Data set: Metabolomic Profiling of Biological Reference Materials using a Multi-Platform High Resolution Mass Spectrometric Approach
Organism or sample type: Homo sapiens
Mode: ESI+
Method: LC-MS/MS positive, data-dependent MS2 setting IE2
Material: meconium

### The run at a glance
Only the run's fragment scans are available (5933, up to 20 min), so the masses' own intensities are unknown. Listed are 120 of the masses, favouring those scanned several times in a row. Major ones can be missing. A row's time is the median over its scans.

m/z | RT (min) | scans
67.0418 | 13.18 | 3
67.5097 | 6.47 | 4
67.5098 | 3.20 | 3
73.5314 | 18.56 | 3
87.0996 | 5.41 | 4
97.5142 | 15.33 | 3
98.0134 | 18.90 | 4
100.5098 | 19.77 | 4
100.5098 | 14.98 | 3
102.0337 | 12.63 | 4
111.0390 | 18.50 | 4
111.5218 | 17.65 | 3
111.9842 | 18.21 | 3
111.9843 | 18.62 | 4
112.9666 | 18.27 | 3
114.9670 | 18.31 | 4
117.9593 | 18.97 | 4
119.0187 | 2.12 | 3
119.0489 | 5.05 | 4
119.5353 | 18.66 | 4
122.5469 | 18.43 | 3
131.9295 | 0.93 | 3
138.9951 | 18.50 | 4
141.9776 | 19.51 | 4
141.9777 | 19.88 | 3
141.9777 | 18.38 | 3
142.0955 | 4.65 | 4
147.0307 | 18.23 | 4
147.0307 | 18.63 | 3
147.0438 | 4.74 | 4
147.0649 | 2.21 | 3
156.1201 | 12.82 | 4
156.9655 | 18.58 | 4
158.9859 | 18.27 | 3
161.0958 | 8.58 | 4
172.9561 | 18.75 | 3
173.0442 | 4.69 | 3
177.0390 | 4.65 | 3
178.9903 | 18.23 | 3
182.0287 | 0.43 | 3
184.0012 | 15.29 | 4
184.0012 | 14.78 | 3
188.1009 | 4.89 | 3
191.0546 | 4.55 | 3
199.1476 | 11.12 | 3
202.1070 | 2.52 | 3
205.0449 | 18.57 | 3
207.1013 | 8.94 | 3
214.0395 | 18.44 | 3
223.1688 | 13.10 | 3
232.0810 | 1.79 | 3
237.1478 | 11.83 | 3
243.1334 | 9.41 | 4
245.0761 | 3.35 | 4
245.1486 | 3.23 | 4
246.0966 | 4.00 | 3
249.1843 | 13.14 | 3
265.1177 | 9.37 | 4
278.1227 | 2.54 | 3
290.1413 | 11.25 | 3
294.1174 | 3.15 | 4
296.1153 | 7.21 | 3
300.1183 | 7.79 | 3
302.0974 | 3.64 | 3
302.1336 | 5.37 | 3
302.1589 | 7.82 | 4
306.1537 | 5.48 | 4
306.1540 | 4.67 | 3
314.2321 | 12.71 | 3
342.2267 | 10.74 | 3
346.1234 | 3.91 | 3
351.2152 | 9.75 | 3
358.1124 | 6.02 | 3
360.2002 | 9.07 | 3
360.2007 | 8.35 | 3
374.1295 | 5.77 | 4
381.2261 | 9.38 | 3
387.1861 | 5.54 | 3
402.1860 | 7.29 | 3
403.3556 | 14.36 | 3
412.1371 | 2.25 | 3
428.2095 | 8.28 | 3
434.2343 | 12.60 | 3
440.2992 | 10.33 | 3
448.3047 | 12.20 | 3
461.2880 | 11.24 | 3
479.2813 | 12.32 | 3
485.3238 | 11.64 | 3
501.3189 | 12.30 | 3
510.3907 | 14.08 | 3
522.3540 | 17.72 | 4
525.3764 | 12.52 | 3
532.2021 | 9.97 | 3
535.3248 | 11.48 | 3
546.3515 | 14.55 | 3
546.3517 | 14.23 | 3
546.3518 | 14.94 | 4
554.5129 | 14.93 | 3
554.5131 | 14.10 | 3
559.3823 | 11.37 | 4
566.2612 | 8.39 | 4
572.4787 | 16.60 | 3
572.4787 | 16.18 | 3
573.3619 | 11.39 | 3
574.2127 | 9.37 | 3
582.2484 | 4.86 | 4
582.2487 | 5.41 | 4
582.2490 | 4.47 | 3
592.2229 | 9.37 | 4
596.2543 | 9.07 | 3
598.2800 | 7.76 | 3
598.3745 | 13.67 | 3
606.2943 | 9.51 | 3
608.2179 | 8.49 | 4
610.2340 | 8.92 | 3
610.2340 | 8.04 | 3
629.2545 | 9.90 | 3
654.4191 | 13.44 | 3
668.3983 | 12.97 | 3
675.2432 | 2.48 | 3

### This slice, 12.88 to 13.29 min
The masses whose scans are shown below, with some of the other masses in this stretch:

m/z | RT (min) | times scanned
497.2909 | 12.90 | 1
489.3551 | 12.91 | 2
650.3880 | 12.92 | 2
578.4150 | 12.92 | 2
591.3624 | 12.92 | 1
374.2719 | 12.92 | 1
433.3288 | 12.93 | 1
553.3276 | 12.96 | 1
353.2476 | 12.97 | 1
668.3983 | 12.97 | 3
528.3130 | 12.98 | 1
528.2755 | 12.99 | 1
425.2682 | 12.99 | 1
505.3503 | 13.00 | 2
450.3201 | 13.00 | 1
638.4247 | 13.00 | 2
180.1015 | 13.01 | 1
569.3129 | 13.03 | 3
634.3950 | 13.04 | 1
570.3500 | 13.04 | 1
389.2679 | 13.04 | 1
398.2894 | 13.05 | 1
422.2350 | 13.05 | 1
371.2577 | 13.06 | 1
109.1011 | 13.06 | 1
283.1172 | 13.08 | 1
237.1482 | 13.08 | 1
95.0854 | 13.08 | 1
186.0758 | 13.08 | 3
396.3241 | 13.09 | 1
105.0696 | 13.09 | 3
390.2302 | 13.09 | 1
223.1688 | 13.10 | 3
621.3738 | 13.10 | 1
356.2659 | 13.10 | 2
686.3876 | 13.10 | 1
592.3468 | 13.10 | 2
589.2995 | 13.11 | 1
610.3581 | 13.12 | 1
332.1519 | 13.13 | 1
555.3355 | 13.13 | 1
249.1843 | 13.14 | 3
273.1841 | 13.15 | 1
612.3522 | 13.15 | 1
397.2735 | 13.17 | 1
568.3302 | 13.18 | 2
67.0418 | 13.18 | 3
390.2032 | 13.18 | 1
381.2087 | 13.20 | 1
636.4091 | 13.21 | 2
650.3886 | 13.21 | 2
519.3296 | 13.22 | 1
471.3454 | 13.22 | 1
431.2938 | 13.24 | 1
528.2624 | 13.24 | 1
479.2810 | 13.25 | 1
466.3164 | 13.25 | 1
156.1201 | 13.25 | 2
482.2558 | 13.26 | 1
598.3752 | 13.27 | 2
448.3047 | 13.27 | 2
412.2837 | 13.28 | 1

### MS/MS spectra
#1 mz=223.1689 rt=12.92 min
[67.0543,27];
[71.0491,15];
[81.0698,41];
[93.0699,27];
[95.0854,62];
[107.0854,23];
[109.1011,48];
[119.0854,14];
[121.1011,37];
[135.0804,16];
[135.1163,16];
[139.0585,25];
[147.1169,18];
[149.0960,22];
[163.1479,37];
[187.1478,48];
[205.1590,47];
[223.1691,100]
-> Composition C14H23O2+; not identified further. Confidence 1.00.
Peak assignments:
67.0543: C5H7+
71.0491: C4H7O+
81.0698: C6H9+
93.0699: C7H9+
95.0854: C7H11+
107.0854: C8H11+
109.1011: C8H13+
119.0854: C9H11+
121.1011: C9H13+
135.0804: C9H11O+ (C5H12O lost)
135.1163: C10H15+ (C4H8O2 lost)
147.1169: C11H15+ (C3H8O2 lost)
149.0960: C10H13O+ (C4H10O lost)
163.1479: C12H19+ (C2H4O2 lost)
187.1478: C14H19+ (2 H2O lost)
205.1590: C14H21O+ (H2O lost)
223.1691: C14H23O2+ (precursor)

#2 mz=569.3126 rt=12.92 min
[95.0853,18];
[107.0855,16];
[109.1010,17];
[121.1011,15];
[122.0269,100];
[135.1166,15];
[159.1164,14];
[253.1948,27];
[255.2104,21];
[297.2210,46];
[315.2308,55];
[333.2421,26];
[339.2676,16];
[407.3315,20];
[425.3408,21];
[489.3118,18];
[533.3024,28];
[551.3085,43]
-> Small ions: 159.1164 C12H15+, 135.1166 C10H15+, 121.1011 C9H13+, 109.1010 C8H13+, 107.0855 C8H11+, 95.0853 C7H11+. No confident formula. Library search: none.

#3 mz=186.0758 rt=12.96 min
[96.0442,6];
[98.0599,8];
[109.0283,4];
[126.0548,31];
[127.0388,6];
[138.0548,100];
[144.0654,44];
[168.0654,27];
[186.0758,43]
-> Composition C8H12NO4+; not identified further. Confidence 1.00. Likely class: Organooxygen compounds.
Peak assignments:
96.0442: C5H6NO+ (C3H6O3 lost)
98.0599: C5H8NO+ (C3H4O3 lost)
109.0283: C6H5O2+ (C2H7NO2 lost)
126.0548: C6H8NO2+ (C2H4O2 lost)
127.0388: C6H7O3+ (C2H5NO lost)
138.0548: C7H8NO2+ (CH4O2 lost)
144.0654: C6H10NO3+ (C2H2O lost)
168.0654: C8H10NO3+ (H2O lost)
186.0758: C8H12NO4+ (precursor)

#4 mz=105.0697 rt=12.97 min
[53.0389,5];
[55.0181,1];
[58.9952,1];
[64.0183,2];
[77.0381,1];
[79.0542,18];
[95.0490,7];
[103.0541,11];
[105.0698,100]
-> Composition C8H9+; not identified further. Confidence 1.00.
Peak assignments:
53.0389: C4H5+ (C4H4 lost)
77.0381: C6H5+ (C2H4 lost)
79.0542: C6H7+ (C2H2 lost)
105.0698: C8H9+ (precursor)

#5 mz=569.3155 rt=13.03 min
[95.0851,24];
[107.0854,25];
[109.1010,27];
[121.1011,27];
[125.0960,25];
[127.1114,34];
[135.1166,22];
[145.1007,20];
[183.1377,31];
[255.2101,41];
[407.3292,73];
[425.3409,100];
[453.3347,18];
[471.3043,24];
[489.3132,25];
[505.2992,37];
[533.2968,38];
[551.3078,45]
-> Losses from the precursor: CH2O2 + H2O to 505.2992. Small ions: 145.1007 C11H13+, 135.1166 C10H15+, 127.1114 C8H15O+, 125.0960 C8H13O+, 121.1011 C9H13+, 109.1010 C8H13+, 107.0854 C8H11+, 95.0851 C7H11+. No confident formula. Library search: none.

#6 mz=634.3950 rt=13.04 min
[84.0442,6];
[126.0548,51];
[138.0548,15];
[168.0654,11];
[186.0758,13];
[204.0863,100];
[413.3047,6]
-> Tentative composition C35H56NO9+. Confidence 0.54.
Peak assignments:
84.0442: C4H6NO+
126.0548: C6H8NO2+
138.0548: C7H8NO2+
168.0654: C8H10NO3+
186.0758: C8H12NO4+
204.0863: C8H14NO5+
413.3047: C27H41O3+
Chance of each structure for C35H55NO9 [M+H]+:
CC(=O)NC1C(OC2CCC3(C)C(CCC4C3CC(=O)C3(C)C4CC4OC5(CCC(C)CO5)C(C)C43)C2)OC(CO)C(O)C1O (12%)
CC(=O)NC1C(OC2CCC3(C)C(=CCC4C3CCC3(C)C4CC4OC5(CCC(C)CO5)C(C)C43O)C2)OC(CO)C(O)C1O (in silico) (6%)
other (82%)

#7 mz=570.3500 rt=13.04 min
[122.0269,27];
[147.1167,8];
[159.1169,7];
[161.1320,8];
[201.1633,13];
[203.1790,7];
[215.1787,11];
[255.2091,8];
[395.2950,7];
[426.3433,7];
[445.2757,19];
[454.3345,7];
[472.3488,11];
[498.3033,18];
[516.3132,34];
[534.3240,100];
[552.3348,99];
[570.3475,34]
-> Small ions: 161.1320 C12H17+, 159.1169 C12H15+, 147.1167 C11H15+. No confident formula. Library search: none.

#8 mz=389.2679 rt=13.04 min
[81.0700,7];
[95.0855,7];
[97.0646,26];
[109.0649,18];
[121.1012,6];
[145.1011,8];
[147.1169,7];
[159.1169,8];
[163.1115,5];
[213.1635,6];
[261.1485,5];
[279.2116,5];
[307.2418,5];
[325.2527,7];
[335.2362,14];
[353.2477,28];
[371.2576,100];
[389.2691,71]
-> Level 3: related to the [M+H-H2O]+ ion of Deoxycholic acid, CC(CCC(=O)O)C1CCC2C3CCC4CC(O)CCC4(C)C3CC(O)C12C, with +O -H2 (+13.9793 Da). Ion formula C24H37O4+. Treat the relationship as a lead only.
Peak assignments:
81.0700: C6H9+
95.0855: C7H11+
97.0646: C6H9O+
109.0649: C7H9O+
121.1012: C9H13+
145.1011: C11H13+
147.1169: C11H15+
159.1169: C12H15+
163.1115: C11H15O+
325.2527: C23H33O+ (CH2O2 + H2O lost)
335.2362: C24H31O+ (3 H2O lost)
353.2477: C24H33O2+ (2 H2O lost)
371.2576: C24H35O3+ (H2O lost)
389.2691: C24H37O4+ (precursor)

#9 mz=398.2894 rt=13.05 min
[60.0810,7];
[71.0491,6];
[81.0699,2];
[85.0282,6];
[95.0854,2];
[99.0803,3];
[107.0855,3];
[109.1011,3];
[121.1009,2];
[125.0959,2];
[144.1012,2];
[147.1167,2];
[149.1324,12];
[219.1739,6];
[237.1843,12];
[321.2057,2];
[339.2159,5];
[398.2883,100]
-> acylcarnitine; CAR 15:2;O; C22H39NO5; [M+H]+.
Peak assignments:
60.0810: C3H10N+
71.0491: C4H7O+
81.0699: C6H9+
85.0282: C4H5O2+
95.0854: C7H11+
99.0803: C6H11O+
107.0855: C8H11+
109.1011: C8H13+
121.1009: C9H13+
125.0959: C8H13O+
144.1012: C7H14NO2+
147.1167: C11H15+
149.1324: C11H17+
219.1739: C15H23O+
237.1843: C15H25O2+
321.2057: C19H29O4+
339.2159: C19H31O5+ (C3H9N lost)
398.2883: C22H40NO5+ (precursor)

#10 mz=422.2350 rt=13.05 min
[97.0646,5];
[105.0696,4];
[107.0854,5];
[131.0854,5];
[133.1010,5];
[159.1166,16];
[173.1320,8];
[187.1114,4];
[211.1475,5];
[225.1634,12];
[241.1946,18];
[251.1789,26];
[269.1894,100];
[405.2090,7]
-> Composition C23H36NO4S+; not identified further. Confidence 0.98.
Peak assignments:
97.0646: C6H9O+
105.0696: C8H9+
107.0854: C8H11+
131.0854: C10H11+
133.1010: C10H13+
159.1166: C12H15+
173.1320: C13H17+
187.1114: C13H15O+
211.1475: C16H19+
225.1634: C17H21+
241.1946: C18H25+
251.1789: C19H23+
269.1894: C19H25O+
405.2090: C23H33O4S+ (NH3 lost)

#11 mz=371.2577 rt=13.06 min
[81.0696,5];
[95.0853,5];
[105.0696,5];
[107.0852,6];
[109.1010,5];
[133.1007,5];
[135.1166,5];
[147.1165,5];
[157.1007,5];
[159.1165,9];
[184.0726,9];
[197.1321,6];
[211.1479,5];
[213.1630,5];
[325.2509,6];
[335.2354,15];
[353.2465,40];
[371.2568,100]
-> Composition C24H35O3+; not identified further. Confidence 1.00. Likely class: Steroids and steroid derivatives.
Peak assignments:
81.0696: C6H9+
95.0853: C7H11+
105.0696: C8H9+
107.0852: C8H11+
109.1010: C8H13+
133.1007: C10H13+
135.1166: C10H15+
147.1165: C11H15+
157.1007: C12H13+
159.1165: C12H15+
197.1321: C15H17+
211.1479: C16H19+
213.1630: C16H21+
325.2509: C23H33O+ (CH2O2 lost)
335.2354: C24H31O+ (2 H2O lost)
353.2465: C24H33O2+ (H2O lost)
371.2568: C24H35O3+ (precursor)

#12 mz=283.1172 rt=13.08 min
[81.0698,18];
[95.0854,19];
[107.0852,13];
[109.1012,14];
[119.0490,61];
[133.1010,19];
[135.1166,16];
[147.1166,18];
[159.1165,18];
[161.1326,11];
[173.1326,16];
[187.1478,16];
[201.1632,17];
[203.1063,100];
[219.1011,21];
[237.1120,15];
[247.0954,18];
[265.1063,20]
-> Composition C14H19O6+; not identified further. Confidence 0.97.
Peak assignments:
81.0698: C6H9+
95.0854: C7H11+
107.0852: C8H11+
109.1012: C8H13+
119.0490: C8H7O+
133.1010: C10H13+
135.1166: C10H15+
147.1166: C11H15+
159.1165: C12H15+
161.1326: C12H17+
203.1063: C13H15O2+ (CH4O4 lost)
219.1011: C13H15O3+ (CH2O2 + H2O lost)
237.1120: C13H17O4+ (CH2O2 lost)
247.0954: C14H15O4+ (2 H2O lost)
265.1063: C14H17O5+ (H2O lost)
Chance of each structure for C14H18O6 [M+H]+:
CC1CCC2C(=O)C(=O)OC3OC4(C)CCC1C32OO4 (8%)
7-methyladamantane-1,3,5-tricarboxylic acid, CC12CC3(C(=O)O)CC(C(=O)O)(C1)CC(C(=O)O)(C2)C3 (5%)
other (87%)

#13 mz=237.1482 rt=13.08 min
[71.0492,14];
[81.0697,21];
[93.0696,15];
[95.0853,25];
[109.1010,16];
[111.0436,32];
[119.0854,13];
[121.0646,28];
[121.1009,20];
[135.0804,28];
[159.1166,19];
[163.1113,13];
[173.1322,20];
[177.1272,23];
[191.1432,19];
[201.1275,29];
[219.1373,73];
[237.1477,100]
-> Ion C14H21O3+, likely [M+H]+ of C14H20O3; structure open. Confidence 0.76.
Peak assignments:
71.0492: C4H7O+
81.0697: C6H9+
93.0696: C7H9+
95.0853: C7H11+
109.1010: C8H13+
111.0436: C6H7O2+
119.0854: C9H11+
121.0646: C8H9O+
121.1009: C9H13+
135.0804: C9H11O+
159.1166: C12H15+ (C2H6O3 lost)
163.1113: C11H15O+ (C3H6O2 lost)
173.1322: C13H17+ (CH2O2 + H2O lost)
177.1272: C12H17O+ (C2H4O2 lost)
191.1432: C13H19O+ (CH2O2 lost)
201.1275: C14H17O+ (2 H2O lost)
219.1373: C14H19O2+ (H2O lost)
237.1477: C14H21O3+ (precursor)

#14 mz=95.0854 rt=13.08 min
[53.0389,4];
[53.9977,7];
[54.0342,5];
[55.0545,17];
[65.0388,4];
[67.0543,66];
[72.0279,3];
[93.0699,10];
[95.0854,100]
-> Composition C7H11+; not identified further. Confidence 1.00.
Peak assignments:
53.0389: C4H5+ (C3H6 lost)
55.0545: C4H7+ (C3H4 lost)
65.0388: C5H5+ (C2H6 lost)
67.0543: C5H7+ (C2H4 lost)
95.0854: C7H11+ (precursor)

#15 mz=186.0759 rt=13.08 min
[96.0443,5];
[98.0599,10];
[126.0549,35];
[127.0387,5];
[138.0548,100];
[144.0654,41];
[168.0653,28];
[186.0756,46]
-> Composition C8H12NO4+; not identified further. Confidence 1.00. Likely class: Organooxygen compounds.
Peak assignments:
96.0443: C5H6NO+ (C3H6O3 lost)
98.0599: C5H8NO+ (C3H4O3 lost)
126.0549: C6H8NO2+ (C2H4O2 lost)
127.0387: C6H7O3+ (C2H5NO lost)
138.0548: C7H8NO2+ (CH4O2 lost)
144.0654: C6H10NO3+ (C2H2O lost)
168.0653: C8H10NO3+ (H2O lost)
186.0756: C8H12NO4+ (precursor)

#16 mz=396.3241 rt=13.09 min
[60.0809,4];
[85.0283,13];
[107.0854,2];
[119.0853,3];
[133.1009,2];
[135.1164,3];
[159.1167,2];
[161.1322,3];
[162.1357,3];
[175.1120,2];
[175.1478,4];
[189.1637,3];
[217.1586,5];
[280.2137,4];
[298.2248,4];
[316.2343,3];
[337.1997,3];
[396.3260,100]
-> Small ions: 161.1322 C12H17+, 159.1167 C12H15+, 135.1164 C10H15+, 133.1009 C10H13+, 119.0853 C9H11+, 107.0854 C8H11+, 85.0283 C4H5O2+, 60.0809 C3H10N+. No confident formula. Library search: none.

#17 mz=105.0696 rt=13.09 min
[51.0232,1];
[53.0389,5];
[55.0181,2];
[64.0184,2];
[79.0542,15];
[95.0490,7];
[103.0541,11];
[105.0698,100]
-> Composition C8H9+; not identified further.

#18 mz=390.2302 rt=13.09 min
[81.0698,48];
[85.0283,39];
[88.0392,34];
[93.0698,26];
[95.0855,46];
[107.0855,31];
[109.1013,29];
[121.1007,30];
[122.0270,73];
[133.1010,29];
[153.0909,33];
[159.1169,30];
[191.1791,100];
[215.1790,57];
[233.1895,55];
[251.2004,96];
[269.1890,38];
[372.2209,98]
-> Ion C19H36NO5S+, likely [M+H]+ of C19H35NO5S; structure open. Confidence 0.98.
Peak assignments:
81.0698: C6H9+
85.0283: C4H5O2+
88.0392: C3H6NO2+
93.0698: C7H9+
95.0855: C7H11+
107.0855: C8H11+
109.1013: C8H13+
121.1007: C9H13+
122.0270: C3H8NO2S+
133.1010: C10H13+
153.0909: C9H13O2+
159.1169: C12H15+
191.1791: C14H23+
215.1790: C16H23+
233.1895: C16H25O+
251.2004: C16H27O2+
372.2209: C19H34NO4S+ (H2O lost)

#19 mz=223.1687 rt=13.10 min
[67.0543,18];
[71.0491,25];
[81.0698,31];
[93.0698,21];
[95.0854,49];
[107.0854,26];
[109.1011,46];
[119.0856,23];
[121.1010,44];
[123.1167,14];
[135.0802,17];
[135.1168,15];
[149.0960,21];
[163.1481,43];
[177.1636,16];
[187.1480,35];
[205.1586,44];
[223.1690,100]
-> Composition C14H23O2+; not identified further. Confidence 1.00.
Peak assignments:
67.0543: C5H7+
71.0491: C4H7O+
81.0698: C6H9+
93.0698: C7H9+
95.0854: C7H11+
107.0854: C8H11+
109.1011: C8H13+
119.0856: C9H11+
121.1010: C9H13+
123.1167: C9H15+
135.0802: C9H11O+ (C5H12O lost)
135.1168: C10H15+ (C4H8O2 lost)
149.0960: C10H13O+ (C4H10O lost)
163.1481: C12H19+ (C2H4O2 lost)
177.1636: C13H21+ (CH2O2 lost)
187.1480: C14H19+ (2 H2O lost)
205.1586: C14H21O+ (H2O lost)
223.1690: C14H23O2+ (precursor)

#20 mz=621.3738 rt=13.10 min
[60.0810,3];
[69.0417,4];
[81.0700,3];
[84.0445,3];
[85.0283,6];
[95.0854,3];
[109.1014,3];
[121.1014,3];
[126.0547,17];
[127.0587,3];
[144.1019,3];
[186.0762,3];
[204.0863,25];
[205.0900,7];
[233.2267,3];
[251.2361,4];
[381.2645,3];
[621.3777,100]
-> Small ions: 144.1019 C7H14NO2+, 126.0547 C6H8NO2+, 121.1014 C9H13+, 109.1014 C8H13+, 95.0854 C7H11+, 85.0283 C4H5O2+, 84.0445 C4H6NO+, 81.0700 C6H9+, 60.0810 C3H10N+. No confident formula. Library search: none.

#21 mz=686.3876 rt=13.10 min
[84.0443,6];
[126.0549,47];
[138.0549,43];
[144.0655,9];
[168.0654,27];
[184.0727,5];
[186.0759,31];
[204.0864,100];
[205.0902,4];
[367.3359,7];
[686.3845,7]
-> Tentative composition C38H56NO10+. Confidence 0.74.
Peak assignments:
84.0443: C4H6NO+
126.0549: C6H8NO2+
138.0549: C7H8NO2+
144.0655: C6H10NO3+
168.0654: C8H10NO3+
186.0759: C8H12NO4+
204.0864: C8H14NO5+
367.3359: C27H43+
686.3845: C38H56NO10+ (precursor)

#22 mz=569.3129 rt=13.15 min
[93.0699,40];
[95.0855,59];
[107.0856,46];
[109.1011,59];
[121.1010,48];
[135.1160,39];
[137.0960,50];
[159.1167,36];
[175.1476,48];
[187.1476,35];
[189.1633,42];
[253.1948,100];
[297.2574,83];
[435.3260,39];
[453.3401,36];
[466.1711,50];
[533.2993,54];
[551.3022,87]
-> Losses from the precursor: H2O to 551.3022. Small ions: 159.1167 C12H15+, 137.0960 C9H13O+, 135.1160 C10H15+, 121.1010 C9H13+, 109.1011 C8H13+, 107.0856 C8H11+, 95.0855 C7H11+, 93.0699 C7H9+. Ranked ion formulas (unconfirmed): C24H50NaO13+ 0.50; C30H49O8S+ 0.36. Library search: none.

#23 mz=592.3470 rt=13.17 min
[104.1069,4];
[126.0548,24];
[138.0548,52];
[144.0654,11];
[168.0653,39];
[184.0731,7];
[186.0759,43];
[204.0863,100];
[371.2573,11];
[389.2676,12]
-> Ion C32H50NO9+, likely [M+H]+ of C32H49NO9; structure open. Confidence 0.85.
Peak assignments:
104.1069: C5H14NO+
126.0548: C6H8NO2+
138.0548: C7H8NO2+
144.0654: C6H10NO3+
168.0653: C8H10NO3+
186.0759: C8H12NO4+
204.0863: C8H14NO5+
371.2573: C24H35O3+
389.2676: C24H37O4+

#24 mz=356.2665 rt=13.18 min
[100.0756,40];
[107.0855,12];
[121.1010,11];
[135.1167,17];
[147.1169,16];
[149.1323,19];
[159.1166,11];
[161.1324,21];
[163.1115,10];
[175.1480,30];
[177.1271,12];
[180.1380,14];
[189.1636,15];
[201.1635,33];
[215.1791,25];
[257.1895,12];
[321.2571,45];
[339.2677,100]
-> Small ions: 163.1115 C11H15O+, 161.1324 C12H17+, 159.1166 C12H15+, 149.1323 C11H17+, 147.1169 C11H15+, 135.1167 C10H15+, 121.1010 C9H13+, 107.0855 C8H11+, 100.0756 C5H10NO+. No confident formula. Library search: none.

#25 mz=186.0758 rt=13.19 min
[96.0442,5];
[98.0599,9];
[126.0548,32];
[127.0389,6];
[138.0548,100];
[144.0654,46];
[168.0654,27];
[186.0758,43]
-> Composition C8H12NO4+; not identified further. Confidence 1.00. Likely class: Organooxygen compounds.
Peak assignments:
96.0442: C5H6NO+ (C3H6O3 lost)
98.0599: C5H8NO+ (C3H4O3 lost)
126.0548: C6H8NO2+ (C2H4O2 lost)
127.0389: C6H7O3+ (C2H5NO lost)
138.0548: C7H8NO2+ (CH4O2 lost)
144.0654: C6H10NO3+ (C2H2O lost)
168.0654: C8H10NO3+ (H2O lost)
186.0758: C8H12NO4+ (precursor)

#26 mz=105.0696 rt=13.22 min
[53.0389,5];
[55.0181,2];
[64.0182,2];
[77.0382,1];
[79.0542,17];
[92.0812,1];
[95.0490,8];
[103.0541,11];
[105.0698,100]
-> Composition C8H9+; not identified further.

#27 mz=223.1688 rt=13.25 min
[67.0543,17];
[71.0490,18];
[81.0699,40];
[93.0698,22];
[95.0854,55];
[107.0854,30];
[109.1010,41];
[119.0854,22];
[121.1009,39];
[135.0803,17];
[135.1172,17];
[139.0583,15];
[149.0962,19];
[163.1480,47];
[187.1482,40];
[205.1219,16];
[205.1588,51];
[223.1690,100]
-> Losses from the precursor: H2O to 205.1588, 2 H2O to 187.1482, C2H4O2 to 163.1480. Small ions: 163.1480 C12H19+, 149.0962 C10H13O+, 135.1172 C10H15+, 135.0803 C9H11O+, 121.1009 C9H13+, 119.0854 C9H11+, 109.1010 C8H13+, 107.0854 C8H11+, 95.0854 C7H11+, 93.0698 C7H9+, 81.0699 C6H9+, 71.0490 C4H7O+, 67.0543 C5H7+. No confident formula. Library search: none.

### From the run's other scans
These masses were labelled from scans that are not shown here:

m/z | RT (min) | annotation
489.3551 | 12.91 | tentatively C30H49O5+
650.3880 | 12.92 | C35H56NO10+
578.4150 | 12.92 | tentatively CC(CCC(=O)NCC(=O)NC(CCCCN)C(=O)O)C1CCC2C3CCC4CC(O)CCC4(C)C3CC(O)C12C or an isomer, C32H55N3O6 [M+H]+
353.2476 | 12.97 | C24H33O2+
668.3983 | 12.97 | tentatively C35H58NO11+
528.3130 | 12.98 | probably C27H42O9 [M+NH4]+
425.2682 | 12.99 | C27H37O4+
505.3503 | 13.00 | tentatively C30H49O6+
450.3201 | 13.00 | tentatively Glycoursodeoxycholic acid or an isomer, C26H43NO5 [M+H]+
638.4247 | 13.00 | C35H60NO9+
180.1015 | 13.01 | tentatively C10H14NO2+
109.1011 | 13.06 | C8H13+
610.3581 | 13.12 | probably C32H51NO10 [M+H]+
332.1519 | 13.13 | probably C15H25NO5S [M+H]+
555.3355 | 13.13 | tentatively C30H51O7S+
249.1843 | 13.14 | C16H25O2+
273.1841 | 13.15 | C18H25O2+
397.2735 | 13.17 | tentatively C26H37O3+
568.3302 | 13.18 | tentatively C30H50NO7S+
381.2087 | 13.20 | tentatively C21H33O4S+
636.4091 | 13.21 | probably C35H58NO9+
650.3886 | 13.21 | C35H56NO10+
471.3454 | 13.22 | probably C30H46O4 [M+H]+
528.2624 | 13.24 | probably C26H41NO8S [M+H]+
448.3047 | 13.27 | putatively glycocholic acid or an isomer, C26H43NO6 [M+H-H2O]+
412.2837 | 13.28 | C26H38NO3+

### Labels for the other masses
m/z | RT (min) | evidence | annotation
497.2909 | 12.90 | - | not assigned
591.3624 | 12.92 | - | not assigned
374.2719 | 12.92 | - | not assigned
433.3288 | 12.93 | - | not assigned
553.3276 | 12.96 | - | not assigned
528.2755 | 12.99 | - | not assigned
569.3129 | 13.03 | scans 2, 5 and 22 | not assigned
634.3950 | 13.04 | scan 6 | tentatively C35H56NO9+
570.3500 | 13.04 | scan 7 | not assigned
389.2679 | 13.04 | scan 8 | C24H37O4+
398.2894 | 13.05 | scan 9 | CAR 15:2;O, C22H39NO5 [M+H]+
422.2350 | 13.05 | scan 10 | C23H36NO4S+
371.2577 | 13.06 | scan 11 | C24H35O3+
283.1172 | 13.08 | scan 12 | C14H19O6+
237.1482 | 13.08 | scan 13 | probably C14H20O3 [M+H]+
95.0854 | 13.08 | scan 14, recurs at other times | C7H11+ (perhaps background, or a peak's tail)
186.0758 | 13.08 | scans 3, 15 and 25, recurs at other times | C8H12NO4+ (perhaps background, or a peak's tail)
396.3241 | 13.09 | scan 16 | not assigned
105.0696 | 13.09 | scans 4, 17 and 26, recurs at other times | C8H9+ (perhaps background, or a peak's tail)
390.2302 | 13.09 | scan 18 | probably C19H35NO5S [M+H]+
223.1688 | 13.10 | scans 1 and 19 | C14H23O2+
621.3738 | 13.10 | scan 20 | not assigned
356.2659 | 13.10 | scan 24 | not assigned
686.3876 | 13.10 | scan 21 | tentatively C38H56NO10+
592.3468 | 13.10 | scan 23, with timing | probably [M+H-H2O]+ of the molecule that gives 610.3581 (C32H51NO10)
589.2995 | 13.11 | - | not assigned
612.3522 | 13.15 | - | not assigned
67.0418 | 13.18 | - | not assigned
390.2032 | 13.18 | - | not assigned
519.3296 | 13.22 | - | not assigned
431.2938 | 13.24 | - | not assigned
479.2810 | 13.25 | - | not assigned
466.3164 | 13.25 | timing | probably [M+H]+ of the molecule that gives 448.3047 (putatively glycocholic acid or an isomer)
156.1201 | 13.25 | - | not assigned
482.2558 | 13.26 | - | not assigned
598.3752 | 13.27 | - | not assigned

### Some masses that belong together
- At 13.12 min, 2 masses probably come from one molecule, C32H51NO10: 610.3581 [M+H]+ and 592.3468 [M+H-H2O]+.
- At 13.27 min, 2 masses probably come from one molecule, putatively glycocholic acid or an isomer (C26H43NO6): 448.3047 [M+H-H2O]+ and 466.3164 [M+H]+.